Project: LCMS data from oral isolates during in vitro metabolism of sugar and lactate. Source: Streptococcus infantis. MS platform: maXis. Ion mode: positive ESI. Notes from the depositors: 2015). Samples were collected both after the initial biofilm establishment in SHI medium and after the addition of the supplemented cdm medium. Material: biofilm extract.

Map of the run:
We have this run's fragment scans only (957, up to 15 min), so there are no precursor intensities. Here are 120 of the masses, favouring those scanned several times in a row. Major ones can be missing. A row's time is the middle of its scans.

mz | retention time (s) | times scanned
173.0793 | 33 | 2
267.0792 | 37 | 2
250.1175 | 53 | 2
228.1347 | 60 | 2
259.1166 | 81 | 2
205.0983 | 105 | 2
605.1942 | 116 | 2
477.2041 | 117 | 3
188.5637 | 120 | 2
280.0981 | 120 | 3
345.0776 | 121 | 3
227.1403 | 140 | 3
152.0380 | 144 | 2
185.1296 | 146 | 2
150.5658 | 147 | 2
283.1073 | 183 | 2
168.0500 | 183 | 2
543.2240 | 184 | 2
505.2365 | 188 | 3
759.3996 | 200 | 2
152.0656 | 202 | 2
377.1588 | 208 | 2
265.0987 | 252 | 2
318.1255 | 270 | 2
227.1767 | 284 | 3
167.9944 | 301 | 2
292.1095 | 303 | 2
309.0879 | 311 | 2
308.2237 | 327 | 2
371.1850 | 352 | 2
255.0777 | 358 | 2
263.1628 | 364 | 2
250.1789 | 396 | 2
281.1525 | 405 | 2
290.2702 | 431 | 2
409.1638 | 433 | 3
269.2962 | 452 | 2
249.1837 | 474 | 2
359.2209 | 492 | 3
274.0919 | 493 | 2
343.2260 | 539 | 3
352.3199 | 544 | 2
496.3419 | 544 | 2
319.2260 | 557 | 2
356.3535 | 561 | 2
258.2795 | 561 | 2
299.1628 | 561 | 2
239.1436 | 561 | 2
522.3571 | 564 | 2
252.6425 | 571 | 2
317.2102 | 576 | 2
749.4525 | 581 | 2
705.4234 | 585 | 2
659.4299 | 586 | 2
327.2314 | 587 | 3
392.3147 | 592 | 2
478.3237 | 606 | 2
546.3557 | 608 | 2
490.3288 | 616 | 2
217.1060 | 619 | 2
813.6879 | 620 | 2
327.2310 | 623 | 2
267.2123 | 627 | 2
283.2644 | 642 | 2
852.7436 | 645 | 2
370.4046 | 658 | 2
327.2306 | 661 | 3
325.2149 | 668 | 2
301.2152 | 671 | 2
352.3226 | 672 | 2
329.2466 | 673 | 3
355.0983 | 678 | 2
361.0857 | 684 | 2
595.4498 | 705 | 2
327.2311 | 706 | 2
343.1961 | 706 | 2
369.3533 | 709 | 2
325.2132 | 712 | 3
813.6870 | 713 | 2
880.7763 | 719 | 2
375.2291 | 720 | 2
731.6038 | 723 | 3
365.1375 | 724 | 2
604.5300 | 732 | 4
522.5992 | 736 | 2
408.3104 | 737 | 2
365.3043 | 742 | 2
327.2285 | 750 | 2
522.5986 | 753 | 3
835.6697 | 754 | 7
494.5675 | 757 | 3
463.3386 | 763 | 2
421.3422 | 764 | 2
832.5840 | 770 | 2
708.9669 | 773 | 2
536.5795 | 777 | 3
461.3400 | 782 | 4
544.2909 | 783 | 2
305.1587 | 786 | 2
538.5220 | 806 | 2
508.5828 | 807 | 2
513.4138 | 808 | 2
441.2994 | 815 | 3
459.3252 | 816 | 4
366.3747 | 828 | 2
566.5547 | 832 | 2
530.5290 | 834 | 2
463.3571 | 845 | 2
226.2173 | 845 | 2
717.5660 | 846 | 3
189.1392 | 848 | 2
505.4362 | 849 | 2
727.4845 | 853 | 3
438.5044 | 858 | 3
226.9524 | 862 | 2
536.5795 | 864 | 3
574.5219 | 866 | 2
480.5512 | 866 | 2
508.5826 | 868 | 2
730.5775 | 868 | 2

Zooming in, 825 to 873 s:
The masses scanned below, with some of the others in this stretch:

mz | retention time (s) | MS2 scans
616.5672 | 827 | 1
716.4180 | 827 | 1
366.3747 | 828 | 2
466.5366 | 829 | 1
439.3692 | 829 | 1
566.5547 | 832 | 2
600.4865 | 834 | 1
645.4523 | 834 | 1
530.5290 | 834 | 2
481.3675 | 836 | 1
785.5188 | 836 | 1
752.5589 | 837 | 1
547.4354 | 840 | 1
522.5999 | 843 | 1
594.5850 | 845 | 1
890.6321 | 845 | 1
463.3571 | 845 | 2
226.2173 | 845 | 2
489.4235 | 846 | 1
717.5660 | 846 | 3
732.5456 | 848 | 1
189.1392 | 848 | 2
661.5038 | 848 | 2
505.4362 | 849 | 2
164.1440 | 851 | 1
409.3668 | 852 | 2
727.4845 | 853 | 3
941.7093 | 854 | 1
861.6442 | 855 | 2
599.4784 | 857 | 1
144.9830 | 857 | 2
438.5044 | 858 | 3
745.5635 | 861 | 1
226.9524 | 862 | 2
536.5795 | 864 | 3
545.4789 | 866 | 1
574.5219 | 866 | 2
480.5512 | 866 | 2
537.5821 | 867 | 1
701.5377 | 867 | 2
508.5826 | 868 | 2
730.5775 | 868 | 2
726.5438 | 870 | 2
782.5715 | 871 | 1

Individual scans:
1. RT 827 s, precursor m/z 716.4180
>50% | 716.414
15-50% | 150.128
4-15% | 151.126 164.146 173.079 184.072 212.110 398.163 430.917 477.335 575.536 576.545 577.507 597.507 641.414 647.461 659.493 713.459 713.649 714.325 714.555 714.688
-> Fragments with one fitting formula: 150.128 C10H16N+.

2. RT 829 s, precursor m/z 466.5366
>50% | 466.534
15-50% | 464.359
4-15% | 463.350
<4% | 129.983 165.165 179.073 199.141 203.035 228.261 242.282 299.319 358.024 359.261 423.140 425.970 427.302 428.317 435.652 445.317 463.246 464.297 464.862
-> Tentative composition C32H68N+. A better scan would help confirm this.

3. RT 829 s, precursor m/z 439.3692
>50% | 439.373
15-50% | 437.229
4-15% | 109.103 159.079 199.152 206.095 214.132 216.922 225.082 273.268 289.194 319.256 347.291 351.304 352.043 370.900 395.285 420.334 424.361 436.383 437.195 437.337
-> Not annotated.

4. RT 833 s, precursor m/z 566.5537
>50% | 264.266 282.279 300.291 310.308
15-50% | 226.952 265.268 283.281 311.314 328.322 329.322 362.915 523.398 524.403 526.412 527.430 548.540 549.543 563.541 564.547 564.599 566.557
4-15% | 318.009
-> Fragments are those of a ceramide. Mass fits Cer 18:1;O2/18:0, C36H71NO3, as [M+H]+.

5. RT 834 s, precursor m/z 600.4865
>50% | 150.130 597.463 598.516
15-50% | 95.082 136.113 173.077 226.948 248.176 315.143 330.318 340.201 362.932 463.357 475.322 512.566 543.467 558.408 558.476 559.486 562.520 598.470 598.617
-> Neutral losses: C2H2O to 558.476. Fragments with one fitting formula: 136.113 C9H14N+.

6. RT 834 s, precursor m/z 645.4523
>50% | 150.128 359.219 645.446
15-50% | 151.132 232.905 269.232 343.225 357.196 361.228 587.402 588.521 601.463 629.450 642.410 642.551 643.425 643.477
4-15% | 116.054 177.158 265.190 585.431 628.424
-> Neutral losses: NH3 to 628.424, CO2 to 601.463, C2H4O2 to 585.431. Fragments with one fitting formula: 150.128 C10H16N+. Ranked ion formulas (unconfirmed): C37H61N2O7+, score 0.12.

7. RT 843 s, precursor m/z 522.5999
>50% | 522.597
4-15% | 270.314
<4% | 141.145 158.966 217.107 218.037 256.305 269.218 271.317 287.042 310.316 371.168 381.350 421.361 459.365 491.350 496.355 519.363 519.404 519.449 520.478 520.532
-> Tentative composition C36H76N+.

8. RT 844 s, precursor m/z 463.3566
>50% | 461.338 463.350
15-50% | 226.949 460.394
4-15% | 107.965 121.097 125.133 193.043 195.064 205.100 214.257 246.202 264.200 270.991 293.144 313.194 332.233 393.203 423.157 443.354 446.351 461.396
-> Fragments with one fitting formula: 125.133 C9H17+.

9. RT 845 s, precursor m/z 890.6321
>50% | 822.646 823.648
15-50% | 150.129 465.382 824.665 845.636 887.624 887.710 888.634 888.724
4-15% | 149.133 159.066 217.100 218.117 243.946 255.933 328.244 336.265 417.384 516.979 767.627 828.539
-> Fragments with one fitting formula: 150.129 C10H16N+, 149.133 C11H17+.

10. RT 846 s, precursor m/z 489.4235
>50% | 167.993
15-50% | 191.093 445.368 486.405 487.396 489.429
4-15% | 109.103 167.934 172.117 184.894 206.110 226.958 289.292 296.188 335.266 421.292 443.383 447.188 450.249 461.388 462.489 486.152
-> Neutral losses: C2H4 to 461.388.

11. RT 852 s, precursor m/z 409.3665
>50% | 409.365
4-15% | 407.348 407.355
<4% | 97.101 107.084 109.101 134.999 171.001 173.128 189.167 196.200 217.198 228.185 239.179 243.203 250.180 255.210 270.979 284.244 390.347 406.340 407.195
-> Fragments with one fitting formula: 97.101 C7H13+.

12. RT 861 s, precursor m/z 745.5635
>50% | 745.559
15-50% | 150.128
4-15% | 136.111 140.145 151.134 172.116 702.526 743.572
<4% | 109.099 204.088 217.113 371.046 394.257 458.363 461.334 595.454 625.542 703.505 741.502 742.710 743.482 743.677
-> Fragments with one fitting formula: 150.128 C10H16N+, 140.145 C9H18N+.

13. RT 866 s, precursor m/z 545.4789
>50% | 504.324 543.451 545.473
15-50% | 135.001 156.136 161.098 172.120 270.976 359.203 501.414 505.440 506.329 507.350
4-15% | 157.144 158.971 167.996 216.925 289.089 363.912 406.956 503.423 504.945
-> No annotation.

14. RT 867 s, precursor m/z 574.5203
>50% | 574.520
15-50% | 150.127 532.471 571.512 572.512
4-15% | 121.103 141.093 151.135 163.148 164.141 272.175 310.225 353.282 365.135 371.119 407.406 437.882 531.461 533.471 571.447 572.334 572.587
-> Neutral losses: C3H6 to 532.471.

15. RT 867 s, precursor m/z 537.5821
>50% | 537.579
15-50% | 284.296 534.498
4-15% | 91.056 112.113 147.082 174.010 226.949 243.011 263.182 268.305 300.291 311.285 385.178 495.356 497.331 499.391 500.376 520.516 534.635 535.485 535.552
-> Fragments with one fitting formula: 112.113 C7H14N+.

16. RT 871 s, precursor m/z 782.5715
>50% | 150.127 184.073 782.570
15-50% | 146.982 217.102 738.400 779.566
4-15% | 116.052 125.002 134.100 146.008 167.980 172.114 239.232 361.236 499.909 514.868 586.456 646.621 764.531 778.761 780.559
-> Probably PC 36:4, C44H80NO8P, as [M+H]+. (p = 0.74)

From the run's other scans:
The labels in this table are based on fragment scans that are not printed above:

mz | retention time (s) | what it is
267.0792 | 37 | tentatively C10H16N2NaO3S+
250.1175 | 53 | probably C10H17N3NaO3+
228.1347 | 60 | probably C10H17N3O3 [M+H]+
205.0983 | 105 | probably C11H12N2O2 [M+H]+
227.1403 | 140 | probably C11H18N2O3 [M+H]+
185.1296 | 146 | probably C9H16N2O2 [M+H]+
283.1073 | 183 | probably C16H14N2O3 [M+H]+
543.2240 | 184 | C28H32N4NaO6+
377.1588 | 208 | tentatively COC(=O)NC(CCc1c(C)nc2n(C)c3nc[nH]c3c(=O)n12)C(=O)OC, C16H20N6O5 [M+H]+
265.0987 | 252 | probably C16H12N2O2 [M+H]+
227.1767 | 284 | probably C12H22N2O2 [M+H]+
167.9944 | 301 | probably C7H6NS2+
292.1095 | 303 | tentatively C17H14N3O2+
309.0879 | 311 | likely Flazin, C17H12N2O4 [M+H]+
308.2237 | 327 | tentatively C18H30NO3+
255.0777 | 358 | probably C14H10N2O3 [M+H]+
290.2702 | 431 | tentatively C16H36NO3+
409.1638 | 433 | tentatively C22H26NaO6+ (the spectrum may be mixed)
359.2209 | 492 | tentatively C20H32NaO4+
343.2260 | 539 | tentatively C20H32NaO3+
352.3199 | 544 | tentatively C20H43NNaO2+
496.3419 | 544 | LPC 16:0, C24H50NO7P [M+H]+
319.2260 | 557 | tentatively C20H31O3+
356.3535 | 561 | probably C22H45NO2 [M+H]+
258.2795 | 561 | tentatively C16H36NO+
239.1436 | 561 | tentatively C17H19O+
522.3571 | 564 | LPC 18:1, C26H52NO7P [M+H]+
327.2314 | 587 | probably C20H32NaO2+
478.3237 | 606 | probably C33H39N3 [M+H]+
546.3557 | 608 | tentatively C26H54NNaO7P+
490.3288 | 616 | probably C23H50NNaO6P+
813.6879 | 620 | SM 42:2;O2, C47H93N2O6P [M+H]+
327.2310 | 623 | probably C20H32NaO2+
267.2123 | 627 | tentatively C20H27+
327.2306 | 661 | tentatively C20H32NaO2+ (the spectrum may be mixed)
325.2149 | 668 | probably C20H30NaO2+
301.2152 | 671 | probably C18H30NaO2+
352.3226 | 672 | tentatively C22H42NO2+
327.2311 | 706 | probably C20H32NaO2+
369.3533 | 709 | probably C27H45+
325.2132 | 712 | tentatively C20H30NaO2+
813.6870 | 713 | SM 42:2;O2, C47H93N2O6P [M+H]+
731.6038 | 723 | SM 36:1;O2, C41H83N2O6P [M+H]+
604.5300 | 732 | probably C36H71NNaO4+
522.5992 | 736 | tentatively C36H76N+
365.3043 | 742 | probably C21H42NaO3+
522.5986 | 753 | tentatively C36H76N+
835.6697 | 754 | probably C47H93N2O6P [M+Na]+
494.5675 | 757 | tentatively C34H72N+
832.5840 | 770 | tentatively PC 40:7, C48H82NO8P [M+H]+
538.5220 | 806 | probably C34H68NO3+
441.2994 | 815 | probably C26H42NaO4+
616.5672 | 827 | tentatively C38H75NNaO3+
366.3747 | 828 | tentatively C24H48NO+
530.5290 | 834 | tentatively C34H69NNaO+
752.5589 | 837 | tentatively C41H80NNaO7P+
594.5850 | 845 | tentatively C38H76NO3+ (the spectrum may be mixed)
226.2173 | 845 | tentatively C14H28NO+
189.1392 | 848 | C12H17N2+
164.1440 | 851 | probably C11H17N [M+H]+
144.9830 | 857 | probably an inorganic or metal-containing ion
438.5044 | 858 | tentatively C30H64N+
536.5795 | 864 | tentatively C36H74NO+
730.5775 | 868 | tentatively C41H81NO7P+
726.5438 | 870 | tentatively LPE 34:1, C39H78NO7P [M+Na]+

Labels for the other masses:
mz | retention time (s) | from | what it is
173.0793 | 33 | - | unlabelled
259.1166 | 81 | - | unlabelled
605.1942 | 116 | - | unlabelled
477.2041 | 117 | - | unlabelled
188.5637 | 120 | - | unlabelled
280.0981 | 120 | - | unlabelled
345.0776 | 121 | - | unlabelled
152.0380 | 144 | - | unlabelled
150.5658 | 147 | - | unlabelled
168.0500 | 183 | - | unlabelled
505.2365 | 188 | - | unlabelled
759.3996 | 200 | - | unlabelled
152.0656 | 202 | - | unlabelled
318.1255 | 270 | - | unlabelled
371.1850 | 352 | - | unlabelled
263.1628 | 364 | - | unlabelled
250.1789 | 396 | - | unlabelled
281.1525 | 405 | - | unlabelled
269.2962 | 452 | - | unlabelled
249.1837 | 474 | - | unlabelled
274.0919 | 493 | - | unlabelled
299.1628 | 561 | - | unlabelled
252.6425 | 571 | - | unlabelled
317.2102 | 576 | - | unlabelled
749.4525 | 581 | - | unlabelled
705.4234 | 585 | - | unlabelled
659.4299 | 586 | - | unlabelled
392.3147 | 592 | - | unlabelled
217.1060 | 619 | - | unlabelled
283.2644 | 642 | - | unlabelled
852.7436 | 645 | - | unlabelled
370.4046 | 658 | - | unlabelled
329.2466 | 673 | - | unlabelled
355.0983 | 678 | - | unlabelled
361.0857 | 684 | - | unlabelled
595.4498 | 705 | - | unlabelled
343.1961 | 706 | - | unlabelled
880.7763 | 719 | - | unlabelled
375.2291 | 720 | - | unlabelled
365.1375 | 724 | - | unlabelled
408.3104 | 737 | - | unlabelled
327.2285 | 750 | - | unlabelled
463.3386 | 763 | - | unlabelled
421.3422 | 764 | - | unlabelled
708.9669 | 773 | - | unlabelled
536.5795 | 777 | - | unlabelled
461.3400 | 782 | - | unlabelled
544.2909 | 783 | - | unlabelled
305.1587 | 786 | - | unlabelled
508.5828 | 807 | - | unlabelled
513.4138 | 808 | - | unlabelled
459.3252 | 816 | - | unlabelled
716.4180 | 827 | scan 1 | unlabelled
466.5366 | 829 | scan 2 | tentatively C32H68N+
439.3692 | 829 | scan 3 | unlabelled
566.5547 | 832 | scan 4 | Cer 18:1;O2/18:0, C36H71NO3 [M+H]+
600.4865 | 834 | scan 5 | unlabelled
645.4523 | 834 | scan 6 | unlabelled
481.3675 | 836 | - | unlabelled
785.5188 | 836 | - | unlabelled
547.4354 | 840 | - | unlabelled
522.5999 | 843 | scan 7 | tentatively C36H76N+
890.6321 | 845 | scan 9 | unlabelled
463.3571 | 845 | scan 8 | unlabelled
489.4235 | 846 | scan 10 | unlabelled
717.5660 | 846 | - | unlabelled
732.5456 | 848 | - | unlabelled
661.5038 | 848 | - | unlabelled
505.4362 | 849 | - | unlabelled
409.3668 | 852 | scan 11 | unlabelled
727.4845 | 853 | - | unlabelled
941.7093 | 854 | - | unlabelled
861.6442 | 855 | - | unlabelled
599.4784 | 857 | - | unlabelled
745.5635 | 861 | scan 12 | unlabelled
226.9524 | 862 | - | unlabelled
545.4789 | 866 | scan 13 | unlabelled
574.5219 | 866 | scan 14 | unlabelled
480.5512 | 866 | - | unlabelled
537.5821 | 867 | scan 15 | unlabelled
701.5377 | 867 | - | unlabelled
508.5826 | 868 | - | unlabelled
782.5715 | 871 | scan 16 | likely PC 36:4, C44H80NO8P [M+H]+